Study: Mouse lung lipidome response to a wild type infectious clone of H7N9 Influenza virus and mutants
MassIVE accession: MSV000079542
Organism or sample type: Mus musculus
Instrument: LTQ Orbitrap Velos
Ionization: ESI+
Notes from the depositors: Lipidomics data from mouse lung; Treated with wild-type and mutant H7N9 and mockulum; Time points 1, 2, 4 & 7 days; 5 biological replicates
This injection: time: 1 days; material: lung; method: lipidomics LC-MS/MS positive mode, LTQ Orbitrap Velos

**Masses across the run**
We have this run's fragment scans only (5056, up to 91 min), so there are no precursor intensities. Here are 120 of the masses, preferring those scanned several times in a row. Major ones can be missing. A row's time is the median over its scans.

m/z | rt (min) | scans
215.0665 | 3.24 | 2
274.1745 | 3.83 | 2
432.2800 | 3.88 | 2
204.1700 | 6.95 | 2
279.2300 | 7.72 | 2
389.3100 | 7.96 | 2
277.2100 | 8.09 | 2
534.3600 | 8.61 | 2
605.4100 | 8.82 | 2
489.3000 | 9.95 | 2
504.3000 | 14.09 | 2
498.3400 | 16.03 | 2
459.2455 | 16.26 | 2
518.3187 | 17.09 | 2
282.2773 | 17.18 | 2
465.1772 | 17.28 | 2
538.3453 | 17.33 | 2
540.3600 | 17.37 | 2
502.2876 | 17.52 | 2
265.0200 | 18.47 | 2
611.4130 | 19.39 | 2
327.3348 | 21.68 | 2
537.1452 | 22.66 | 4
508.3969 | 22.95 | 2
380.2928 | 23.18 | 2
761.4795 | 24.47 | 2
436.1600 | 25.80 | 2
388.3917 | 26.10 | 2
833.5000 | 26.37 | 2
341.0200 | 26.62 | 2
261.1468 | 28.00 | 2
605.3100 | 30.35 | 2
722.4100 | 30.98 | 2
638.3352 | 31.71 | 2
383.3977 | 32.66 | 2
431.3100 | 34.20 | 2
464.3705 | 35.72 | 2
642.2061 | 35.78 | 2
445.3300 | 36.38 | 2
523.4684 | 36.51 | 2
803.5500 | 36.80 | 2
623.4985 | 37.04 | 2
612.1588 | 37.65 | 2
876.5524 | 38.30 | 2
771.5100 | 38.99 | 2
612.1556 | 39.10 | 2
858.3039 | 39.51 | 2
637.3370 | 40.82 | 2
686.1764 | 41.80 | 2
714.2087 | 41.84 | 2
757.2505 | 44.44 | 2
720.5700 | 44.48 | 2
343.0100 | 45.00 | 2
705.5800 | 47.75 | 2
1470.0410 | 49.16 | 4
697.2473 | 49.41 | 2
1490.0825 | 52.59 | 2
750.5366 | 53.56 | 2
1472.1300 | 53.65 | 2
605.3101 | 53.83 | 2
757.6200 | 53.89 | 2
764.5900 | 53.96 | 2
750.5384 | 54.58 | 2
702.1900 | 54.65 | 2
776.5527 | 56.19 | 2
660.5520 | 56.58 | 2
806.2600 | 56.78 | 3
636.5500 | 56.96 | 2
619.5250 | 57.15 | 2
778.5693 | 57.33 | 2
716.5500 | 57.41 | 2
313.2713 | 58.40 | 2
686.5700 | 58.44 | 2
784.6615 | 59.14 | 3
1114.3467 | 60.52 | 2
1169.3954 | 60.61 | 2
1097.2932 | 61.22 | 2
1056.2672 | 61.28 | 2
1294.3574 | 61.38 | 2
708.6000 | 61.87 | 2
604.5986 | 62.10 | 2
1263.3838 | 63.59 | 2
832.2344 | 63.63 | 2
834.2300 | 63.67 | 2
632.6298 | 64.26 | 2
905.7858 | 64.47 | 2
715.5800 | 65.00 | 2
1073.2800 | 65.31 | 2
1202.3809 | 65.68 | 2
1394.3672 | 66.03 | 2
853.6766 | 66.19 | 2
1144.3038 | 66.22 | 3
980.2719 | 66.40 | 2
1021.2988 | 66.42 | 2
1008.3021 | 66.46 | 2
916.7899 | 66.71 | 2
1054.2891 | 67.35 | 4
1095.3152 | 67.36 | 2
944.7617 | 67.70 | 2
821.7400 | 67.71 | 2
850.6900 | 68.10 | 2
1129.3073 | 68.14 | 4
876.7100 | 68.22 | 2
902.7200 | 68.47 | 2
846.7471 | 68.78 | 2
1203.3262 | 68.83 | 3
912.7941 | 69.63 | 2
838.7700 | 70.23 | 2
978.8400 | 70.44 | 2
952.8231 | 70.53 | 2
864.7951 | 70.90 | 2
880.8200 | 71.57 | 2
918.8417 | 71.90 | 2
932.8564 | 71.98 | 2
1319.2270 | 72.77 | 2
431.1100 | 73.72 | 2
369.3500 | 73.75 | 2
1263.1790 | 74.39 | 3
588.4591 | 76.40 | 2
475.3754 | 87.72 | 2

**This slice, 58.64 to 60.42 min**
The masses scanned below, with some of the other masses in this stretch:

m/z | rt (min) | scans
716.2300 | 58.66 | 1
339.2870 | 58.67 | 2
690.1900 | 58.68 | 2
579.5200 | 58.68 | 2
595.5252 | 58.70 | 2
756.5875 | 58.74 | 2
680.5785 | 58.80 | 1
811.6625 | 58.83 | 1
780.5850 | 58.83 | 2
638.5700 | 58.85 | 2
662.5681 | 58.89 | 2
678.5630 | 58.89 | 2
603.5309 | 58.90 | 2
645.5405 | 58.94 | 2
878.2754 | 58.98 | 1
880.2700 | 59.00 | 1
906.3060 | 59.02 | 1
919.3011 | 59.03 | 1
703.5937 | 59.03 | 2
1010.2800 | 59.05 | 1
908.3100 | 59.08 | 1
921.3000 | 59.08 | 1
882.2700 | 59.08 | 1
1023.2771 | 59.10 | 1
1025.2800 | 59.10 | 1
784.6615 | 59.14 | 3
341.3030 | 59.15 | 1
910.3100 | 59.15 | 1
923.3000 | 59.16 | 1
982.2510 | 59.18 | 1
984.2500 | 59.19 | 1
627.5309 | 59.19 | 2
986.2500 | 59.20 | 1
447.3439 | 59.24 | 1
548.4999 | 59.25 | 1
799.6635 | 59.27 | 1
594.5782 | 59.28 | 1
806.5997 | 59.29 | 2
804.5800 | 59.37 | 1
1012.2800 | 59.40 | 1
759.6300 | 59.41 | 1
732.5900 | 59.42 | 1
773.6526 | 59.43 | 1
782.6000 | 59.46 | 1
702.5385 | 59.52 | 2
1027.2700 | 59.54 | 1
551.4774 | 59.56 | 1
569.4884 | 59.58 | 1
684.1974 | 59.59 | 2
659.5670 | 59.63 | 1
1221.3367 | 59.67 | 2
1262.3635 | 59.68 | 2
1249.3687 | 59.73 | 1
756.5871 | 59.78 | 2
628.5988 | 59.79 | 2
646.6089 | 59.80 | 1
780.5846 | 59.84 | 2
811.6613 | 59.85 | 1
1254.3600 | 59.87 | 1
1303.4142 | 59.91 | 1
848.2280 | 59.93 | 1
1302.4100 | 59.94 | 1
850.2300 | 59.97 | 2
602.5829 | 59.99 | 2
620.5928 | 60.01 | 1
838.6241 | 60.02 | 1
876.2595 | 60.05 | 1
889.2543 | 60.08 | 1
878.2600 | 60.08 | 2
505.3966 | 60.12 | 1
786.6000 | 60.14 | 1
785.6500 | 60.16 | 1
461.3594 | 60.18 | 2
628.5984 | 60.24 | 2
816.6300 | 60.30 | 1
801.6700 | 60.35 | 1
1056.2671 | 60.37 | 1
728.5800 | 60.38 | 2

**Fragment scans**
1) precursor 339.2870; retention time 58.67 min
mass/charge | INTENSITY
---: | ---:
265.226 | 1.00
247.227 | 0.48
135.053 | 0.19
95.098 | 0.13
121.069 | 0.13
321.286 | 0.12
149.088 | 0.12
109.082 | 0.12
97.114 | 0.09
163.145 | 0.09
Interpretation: Composition C21H39O3+; not identified further. A better scan would help confirm this. Much of the strong signal is not assigned to this ion.

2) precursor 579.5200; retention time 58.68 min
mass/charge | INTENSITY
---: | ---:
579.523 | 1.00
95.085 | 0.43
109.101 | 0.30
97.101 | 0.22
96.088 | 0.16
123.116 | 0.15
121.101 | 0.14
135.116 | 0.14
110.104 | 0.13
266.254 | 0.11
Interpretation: By mass alone: 135.116 C10H15+, 123.116 C9H15+, 121.101 C9H13+, 109.101 C8H13+, 97.101 C7H13+, 95.085 C7H11+. Formula: undetermined. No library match.

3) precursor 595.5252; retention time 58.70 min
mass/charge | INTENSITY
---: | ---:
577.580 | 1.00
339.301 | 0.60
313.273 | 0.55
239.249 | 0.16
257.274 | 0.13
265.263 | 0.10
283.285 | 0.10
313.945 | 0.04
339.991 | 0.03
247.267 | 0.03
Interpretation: Best ion formula, uncertain: C37H71O5+. Much of the strong signal is not assigned to this ion.

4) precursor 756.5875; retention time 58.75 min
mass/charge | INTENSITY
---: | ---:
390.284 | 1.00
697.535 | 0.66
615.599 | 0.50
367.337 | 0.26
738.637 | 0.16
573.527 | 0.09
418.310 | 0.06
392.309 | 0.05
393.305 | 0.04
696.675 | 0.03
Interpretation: Composition C43H83NO7P+; not identified further. A better scan would help confirm this.

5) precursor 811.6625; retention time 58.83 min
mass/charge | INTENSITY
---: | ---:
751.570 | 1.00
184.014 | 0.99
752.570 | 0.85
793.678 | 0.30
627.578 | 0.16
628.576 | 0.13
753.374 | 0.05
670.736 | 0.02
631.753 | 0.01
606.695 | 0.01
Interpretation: Best ion formula, uncertain: C47H92N2O6P+. A better scan would help confirm this. Much of the strong signal is not assigned to this ion.

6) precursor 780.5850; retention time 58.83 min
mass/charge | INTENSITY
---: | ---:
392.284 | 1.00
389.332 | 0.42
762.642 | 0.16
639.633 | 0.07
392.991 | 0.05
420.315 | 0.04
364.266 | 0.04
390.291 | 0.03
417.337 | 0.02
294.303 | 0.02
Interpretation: Best ion formula, uncertain: C45H83NO7P+.

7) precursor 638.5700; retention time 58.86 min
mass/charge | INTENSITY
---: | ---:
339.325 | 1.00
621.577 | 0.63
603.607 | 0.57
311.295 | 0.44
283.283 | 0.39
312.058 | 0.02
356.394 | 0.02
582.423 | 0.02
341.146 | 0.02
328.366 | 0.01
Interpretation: Best ion formula, uncertain: C39H76NO5+. A better scan would help confirm this. Much of the strong signal is not assigned to this ion.

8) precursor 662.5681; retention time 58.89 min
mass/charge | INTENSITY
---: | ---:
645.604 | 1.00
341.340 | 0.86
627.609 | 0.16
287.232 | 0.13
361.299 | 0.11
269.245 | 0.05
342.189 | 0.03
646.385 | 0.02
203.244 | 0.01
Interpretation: Best ion formula, uncertain: C41H76NO5+. A better scan would help confirm this. Much of the strong signal is not assigned to this ion.

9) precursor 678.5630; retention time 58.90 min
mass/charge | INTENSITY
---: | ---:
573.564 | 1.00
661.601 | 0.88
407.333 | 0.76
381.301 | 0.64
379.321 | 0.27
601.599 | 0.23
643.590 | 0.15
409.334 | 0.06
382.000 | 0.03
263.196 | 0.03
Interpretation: Composition C41H76NO6+; not identified further. A better scan would help confirm this. Much of the strong signal is not assigned to this ion.

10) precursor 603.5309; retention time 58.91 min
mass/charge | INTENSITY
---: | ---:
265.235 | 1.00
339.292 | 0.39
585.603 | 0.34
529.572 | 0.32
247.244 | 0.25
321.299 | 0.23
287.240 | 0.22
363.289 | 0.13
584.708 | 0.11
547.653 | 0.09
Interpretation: Best ion formula, uncertain: C39H71O4+.

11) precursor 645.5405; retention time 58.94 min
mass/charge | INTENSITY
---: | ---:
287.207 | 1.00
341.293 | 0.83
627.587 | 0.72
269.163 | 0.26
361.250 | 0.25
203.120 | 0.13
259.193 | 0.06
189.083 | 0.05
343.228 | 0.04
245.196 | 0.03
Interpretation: Best ion formula, uncertain: C41H73O5+. A better scan would help confirm this. Much of the strong signal is not assigned to this ion.

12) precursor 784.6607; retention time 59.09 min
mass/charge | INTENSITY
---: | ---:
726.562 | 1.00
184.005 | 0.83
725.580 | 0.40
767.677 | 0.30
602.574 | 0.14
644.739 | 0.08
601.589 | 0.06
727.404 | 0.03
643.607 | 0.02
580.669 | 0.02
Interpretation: Composition C46H90NO8+; not identified further. A better scan would help confirm this. Much of the strong signal is not assigned to this ion.

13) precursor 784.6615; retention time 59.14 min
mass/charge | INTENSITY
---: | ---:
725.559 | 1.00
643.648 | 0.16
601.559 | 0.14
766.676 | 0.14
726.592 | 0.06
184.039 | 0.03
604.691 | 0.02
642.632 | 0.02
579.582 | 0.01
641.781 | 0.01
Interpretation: Composition C46H90NO8+; not identified further. A better scan would help confirm this. Much of the strong signal is not assigned to this ion.

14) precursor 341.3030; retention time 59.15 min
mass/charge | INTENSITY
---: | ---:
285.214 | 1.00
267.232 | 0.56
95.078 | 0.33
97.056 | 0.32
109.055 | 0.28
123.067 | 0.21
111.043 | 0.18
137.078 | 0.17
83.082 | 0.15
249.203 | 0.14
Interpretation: Best ion formula, uncertain: C21H41O3+. A better scan would help confirm this. Much of the strong signal is not assigned to this ion.

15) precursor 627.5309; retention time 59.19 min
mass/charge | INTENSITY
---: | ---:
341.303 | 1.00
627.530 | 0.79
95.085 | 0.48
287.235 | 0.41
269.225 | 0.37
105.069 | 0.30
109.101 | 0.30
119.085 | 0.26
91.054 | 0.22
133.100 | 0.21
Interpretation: Best ion formula, uncertain: C41H71O4+.
Fragment ions: m/z 91.054 C7H7+; m/z 95.085 C7H11+; m/z 105.069 C8H9+; m/z 109.101 C8H13+; m/z 119.085 C9H11+; m/z 133.100 C10H13+; m/z 269.225 C20H29+; m/z 287.235 C20H31O+; m/z 341.303 C21H41O3+; m/z 627.530 C41H71O4+ precursor

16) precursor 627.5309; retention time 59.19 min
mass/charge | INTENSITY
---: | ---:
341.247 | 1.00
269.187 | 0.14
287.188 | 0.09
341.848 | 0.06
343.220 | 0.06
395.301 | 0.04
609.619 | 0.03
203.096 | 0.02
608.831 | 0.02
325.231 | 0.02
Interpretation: Best ion formula, uncertain: C41H71O4+.
Fragment ions: m/z 341.247 C23H33O2+

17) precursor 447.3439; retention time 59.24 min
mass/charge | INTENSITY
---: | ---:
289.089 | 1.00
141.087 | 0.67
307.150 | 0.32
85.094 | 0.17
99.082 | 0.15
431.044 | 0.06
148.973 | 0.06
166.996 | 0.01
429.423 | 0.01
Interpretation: Best ion formula, uncertain: C28H47O4+. Much of the strong signal is not assigned to this ion.

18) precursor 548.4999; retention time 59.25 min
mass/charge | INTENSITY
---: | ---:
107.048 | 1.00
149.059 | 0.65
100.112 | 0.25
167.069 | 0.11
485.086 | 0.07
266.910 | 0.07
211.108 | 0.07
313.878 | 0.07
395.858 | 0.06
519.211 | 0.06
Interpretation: Composition C35H66NO3+; not identified further. Class: Fatty Acyls.
Fragment ions: m/z 107.048 C7H7O+; m/z 149.059 C9H9O2+; m/z 167.069 C9H11O3+

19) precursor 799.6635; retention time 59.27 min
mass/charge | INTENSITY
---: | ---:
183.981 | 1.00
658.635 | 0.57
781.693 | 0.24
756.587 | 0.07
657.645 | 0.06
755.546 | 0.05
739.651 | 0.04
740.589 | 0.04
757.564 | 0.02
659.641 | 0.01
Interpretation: Composition C46H92N2O6P+; not identified further. A better scan would help confirm this.

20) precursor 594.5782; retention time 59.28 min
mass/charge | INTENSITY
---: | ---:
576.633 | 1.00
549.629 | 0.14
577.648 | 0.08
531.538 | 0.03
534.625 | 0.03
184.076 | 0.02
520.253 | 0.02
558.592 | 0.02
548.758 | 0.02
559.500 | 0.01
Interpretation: Best ion formula, uncertain: C38H76NO3+. A better scan would help confirm this. Much of the strong signal is not assigned to this ion.

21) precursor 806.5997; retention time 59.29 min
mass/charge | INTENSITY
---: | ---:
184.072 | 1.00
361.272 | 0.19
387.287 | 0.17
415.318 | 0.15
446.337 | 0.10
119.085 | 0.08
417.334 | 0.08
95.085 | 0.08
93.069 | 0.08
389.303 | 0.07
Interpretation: Best ion formula, uncertain: C47H85NO7P+.
Fragment ions: m/z 93.069 C7H9+; m/z 95.085 C7H11+; m/z 119.085 C9H11+; m/z 184.072 C5H15NO4P+; m/z 361.272 C23H37O3+; m/z 387.287 C25H39O3+; m/z 389.303 C25H41O3+; m/z 415.318 C27H43O3+; m/z 417.334 C27H45O3+; m/z 446.337 C24H49NO4P+

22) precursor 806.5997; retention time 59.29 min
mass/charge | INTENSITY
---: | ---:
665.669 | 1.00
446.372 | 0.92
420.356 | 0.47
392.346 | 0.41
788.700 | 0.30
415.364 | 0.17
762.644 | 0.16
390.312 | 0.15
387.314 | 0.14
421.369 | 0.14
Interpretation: Best ion formula, uncertain: C47H85NO7P+. A better scan would help confirm this.

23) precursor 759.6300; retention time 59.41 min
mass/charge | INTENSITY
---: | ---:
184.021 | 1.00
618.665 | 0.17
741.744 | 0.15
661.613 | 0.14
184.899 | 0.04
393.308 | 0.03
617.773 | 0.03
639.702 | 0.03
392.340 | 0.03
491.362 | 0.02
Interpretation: Best ion formula, uncertain: C43H88N2O6P+. A better scan would help confirm this. Much of the strong signal is not assigned to this ion.

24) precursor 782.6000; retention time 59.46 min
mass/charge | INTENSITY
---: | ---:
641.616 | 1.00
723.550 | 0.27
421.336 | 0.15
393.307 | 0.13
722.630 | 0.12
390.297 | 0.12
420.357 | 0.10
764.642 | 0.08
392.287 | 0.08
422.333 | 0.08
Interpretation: Best ion formula, uncertain: C45H85NO7P+.

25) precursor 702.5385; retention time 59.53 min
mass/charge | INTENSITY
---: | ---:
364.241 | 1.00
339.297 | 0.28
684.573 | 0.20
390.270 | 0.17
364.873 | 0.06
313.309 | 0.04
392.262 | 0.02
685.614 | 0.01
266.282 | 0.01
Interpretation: Composition C39H77NO7P+; not identified further. A better scan would help confirm this.

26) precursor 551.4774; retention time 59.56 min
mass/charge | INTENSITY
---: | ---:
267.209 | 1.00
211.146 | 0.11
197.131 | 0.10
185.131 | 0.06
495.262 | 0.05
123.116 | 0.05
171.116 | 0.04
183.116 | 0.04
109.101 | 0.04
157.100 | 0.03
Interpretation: Best ion formula, uncertain: C38H63O2+.
Candidates for C38H62O2 [M+H]+, with the chance of each: CCCCCCCCCCCCCCCCCC(=O)OCC=C(C)C=CC=C(C)C=CC1=C(C)C=CCC1(C)C (in silico) 0.18; none of these 0.82
Fragment ions: m/z 123.116 C9H15+; m/z 171.116 C13H15+; m/z 183.116 C14H15+; m/z 185.131 C14H17+; m/z 197.131 C15H17+; m/z 211.146 C16H19+; m/z 267.209 C20H27+

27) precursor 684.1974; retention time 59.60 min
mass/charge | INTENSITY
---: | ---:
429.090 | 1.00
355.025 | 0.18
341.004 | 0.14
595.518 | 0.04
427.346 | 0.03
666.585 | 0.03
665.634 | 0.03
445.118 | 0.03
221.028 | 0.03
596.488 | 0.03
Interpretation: Likely siloxane background ion. A better scan would help confirm this.

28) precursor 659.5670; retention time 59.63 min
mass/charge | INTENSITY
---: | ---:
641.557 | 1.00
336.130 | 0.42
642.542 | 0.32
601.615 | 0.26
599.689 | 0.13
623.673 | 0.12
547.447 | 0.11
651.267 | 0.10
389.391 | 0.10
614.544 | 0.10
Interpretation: Best ion formula, uncertain: C41H75N2O4+.
Fragment ions: m/z 641.557 C41H73N2O3+ loss of H2O; m/z 642.542 C41H72NO4+ loss of NH3

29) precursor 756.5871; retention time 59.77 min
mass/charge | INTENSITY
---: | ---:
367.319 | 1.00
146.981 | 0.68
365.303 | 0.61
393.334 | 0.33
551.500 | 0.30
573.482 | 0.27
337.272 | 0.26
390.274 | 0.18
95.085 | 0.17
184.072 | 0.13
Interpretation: Best ion formula, uncertain: C43H83NO7P+.
Fragment ions: m/z 95.085 C7H11+; m/z 184.072 C5H15NO4P+; m/z 337.272 C21H37O3+; m/z 365.303 C23H41O3+; m/z 367.319 C23H43O3+; m/z 390.274 C20H41NO4P+; m/z 393.334 C25H45O3+; m/z 551.500 C35H67O4+

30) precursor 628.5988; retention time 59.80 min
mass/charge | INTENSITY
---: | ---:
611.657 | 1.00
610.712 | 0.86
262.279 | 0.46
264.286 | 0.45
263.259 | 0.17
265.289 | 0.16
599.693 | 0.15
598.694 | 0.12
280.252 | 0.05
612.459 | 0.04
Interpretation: Composition C42H78NO2+; not identified further. A better scan would help confirm this. Much of the strong signal is not assigned to this ion.

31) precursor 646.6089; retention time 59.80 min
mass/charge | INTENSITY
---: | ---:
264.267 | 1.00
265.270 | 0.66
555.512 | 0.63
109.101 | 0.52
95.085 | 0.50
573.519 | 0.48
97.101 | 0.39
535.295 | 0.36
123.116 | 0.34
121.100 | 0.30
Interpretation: A weak lead: Cer 42:3;O2, C42H79NO3, [M+H]+.
Fragment ions: m/z 95.085 C7H11+; m/z 97.101 C7H13+; m/z 109.101 C8H13+; m/z 121.100 C9H13+; m/z 123.116 C9H15+; m/z 264.267 C18H34N+; m/z 573.519 C38H69O3+ loss of C4H11N

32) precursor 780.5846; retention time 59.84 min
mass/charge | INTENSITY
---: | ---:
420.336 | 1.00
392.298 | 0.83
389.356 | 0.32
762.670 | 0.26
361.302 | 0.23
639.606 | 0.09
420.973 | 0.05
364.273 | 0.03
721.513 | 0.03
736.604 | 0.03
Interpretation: Best ion formula, uncertain: C45H83NO7P+. A better scan would help confirm this.

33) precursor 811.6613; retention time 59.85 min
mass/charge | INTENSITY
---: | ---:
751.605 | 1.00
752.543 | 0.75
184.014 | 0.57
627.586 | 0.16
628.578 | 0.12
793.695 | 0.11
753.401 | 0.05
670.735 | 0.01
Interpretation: A weak lead: SM 42:3;O2, C47H91N2O6P, [M+H]+. A better scan would help confirm this.
Fragment ions: m/z 751.605 C44H84N2O5P+ loss of C3H8O

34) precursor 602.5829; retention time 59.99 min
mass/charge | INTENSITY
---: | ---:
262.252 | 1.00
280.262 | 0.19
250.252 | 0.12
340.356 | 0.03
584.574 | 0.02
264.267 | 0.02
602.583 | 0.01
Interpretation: Composition C40H76NO2+; not identified further. Class: Fatty Acyls.
Fragment ions: m/z 250.252 C17H32N+; m/z 262.252 C18H32N+; m/z 280.262 C18H34NO+; m/z 602.583 C40H76NO2+ precursor

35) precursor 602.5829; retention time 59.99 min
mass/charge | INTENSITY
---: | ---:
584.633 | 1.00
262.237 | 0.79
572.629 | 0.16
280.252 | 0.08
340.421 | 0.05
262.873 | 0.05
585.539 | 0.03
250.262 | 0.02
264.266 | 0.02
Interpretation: Composition C40H76NO2+; not identified further. A better scan would help confirm this. Much of the strong signal is not assigned to this ion.

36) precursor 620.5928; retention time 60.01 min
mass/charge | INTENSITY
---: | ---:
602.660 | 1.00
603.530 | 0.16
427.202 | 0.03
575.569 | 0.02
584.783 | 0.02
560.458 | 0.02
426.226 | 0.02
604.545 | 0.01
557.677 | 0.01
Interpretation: Likely inorganic or metal-containing ion.

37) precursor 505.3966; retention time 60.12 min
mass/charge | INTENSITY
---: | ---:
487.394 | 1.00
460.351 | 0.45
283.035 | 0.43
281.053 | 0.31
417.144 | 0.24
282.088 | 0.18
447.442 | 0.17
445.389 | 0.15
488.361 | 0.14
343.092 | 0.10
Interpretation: Likely siloxane background ion. A better scan would help confirm this.

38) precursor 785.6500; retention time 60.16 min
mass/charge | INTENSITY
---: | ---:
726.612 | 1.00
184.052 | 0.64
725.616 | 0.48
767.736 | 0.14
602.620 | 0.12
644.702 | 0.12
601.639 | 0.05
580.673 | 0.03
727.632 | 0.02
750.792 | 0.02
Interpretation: Probably SM 40:2;O2, C45H89N2O6P, as [M+H]+. A better scan would help confirm this.
Fragment ions: m/z 601.639 C41H81N2+; m/z 602.620 C41H80NO+; m/z 725.616 C44H86O5P+ loss of CH4N2O; m/z 726.612 C43H85NO5P+ loss of C2H5NO

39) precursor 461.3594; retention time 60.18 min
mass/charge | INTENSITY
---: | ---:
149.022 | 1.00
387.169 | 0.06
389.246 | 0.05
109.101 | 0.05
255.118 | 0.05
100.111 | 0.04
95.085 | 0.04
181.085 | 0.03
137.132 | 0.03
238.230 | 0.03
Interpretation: Ion C29H49O4+, likely [M+H]+ of C29H48O4; structure open. Class: Benzene and substituted derivatives.
Candidates for C29H48O4 [M+H]+, with the chance of each: 1-O-decyl 2-O-undecyl benzene-1,2-dicarboxylate, CCCCCCCCCCCOC(=O)c1ccccc1C(=O)OCCCCCCCCCC 0.16; 2-henicosoxycarbonylbenzoic acid, CCCCCCCCCCCCCCCCCCCCCOC(=O)c1ccccc1C(=O)O 0.10; 2-O-heptan-2-yl 1-O-tetradecyl benzene-1,2-dicarboxylate, CCCCCCCCCCCCCCOC(=O)c1ccccc1C(=O)OC(C)CCCCC 0.03; none of these 0.71
Fragment ions: m/z 95.085 C7H11+; m/z 109.101 C8H13+; m/z 149.022 C8H5O3+

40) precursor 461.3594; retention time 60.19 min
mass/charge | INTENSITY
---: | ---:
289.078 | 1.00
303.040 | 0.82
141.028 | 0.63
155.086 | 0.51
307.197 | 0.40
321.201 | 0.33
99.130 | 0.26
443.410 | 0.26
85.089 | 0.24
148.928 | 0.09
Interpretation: Composition C29H49O4+; not identified further. A better scan would help confirm this. Much of the strong signal is not assigned to this ion.

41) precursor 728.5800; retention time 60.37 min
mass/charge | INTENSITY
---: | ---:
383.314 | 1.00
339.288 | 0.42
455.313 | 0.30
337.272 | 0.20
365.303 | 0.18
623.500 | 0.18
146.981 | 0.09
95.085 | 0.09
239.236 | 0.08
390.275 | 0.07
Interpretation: Best ion formula, uncertain: C45H78NO6+.
Fragment ions: m/z 95.085 C7H11+; m/z 239.236 C16H31O+; m/z 337.272 C21H37O3+; m/z 339.288 C21H39O3+; m/z 365.303 C23H41O3+; m/z 383.314 C23H43O4+; m/z 455.313 C29H43O4+; m/z 623.500 C41H67O4+

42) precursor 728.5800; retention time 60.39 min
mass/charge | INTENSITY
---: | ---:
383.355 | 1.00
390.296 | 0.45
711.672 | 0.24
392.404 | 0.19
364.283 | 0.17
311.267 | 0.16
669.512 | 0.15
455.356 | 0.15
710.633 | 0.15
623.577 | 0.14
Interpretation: Composition C45H78NO6+; not identified further. A better scan would help confirm this.

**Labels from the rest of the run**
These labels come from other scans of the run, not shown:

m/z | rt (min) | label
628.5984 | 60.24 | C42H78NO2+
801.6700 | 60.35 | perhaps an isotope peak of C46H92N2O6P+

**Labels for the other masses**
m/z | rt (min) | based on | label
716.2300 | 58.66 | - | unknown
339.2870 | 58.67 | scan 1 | probably C21H39O3+ (the spectrum may be mixed)
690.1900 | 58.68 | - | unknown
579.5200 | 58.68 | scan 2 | unknown
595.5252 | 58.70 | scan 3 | tentatively C37H71O5+ (the spectrum may be mixed)
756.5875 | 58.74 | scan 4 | probably C43H83NO7P+
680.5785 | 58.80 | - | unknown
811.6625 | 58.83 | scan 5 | tentatively C47H92N2O6P+ (the spectrum may be mixed)
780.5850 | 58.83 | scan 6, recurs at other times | tentatively C45H83NO7P+ (perhaps background, or a peak's tail)
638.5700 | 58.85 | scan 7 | tentatively C39H76NO5+ (the spectrum may be mixed)
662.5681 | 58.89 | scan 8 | tentatively C41H76NO5+ (the spectrum may be mixed)
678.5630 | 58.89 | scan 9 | probably C41H76NO6+ (the spectrum may be mixed)
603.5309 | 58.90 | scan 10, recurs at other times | tentatively C39H71O4+ (perhaps background, or a peak's tail)
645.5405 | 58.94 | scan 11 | tentatively C41H73O5+ (the spectrum may be mixed)
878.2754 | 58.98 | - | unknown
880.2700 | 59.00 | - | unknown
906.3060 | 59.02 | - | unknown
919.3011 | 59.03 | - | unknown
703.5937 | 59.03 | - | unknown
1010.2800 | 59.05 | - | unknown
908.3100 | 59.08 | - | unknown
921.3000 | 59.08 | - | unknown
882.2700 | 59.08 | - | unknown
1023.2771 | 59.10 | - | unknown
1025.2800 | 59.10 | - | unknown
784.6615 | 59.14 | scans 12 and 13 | probably C46H90NO8+ (the spectrum may be mixed)
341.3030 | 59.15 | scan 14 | tentatively C21H41O3+ (the spectrum may be mixed)
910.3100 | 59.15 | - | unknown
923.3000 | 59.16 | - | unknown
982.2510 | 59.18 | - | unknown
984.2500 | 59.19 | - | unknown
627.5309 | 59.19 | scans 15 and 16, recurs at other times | tentatively C41H71O4+ (perhaps background, or a peak's tail)
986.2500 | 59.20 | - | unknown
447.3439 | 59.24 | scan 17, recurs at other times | tentatively C28H47O4+ (the spectrum may be mixed) (perhaps background, or a peak's tail)
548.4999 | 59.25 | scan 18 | C35H66NO3+
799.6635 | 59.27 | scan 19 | probably C46H92N2O6P+
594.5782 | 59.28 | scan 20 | tentatively C38H76NO3+ (the spectrum may be mixed)
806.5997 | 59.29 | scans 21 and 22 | tentatively C47H85NO7P+
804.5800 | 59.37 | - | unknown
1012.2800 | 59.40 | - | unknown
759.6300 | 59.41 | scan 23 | tentatively C43H88N2O6P+ (the spectrum may be mixed)
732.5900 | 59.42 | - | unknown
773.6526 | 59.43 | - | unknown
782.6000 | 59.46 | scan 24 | tentatively C45H85NO7P+
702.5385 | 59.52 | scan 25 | probably C39H77NO7P+
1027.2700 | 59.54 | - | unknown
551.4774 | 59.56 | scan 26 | tentatively C38H63O2+
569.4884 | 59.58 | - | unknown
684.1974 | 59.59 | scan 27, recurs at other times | probably a siloxane background ion (perhaps background, or a peak's tail)
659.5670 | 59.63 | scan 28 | tentatively C41H75N2O4+
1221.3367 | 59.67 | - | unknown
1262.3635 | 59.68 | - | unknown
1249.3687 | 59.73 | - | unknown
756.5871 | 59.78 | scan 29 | tentatively C43H83NO7P+
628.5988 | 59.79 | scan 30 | probably C42H78NO2+ (the spectrum may be mixed)
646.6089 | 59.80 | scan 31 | tentatively Cer 42:3;O2, C42H79NO3 [M+H]+
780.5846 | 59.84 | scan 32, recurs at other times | tentatively C45H83NO7P+ (perhaps background, or a peak's tail)
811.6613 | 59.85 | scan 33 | tentatively SM 42:3;O2, C47H91N2O6P [M+H]+
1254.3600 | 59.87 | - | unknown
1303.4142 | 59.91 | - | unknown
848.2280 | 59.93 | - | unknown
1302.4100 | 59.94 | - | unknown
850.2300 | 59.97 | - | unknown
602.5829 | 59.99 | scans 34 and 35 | C40H76NO2+
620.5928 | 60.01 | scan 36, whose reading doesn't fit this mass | unknown
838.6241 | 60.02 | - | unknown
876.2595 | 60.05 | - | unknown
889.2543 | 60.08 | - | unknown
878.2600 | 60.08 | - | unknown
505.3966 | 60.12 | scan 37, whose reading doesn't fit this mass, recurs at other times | unknown (perhaps background, or a peak's tail)
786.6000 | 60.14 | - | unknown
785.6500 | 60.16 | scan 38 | likely SM 40:2;O2, C45H89N2O6P [M+H]+
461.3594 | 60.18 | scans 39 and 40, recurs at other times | probably C29H48O4 [M+H]+ (perhaps background, or a peak's tail)
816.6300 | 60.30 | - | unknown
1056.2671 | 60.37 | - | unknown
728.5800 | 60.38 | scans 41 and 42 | tentatively C45H78NO6+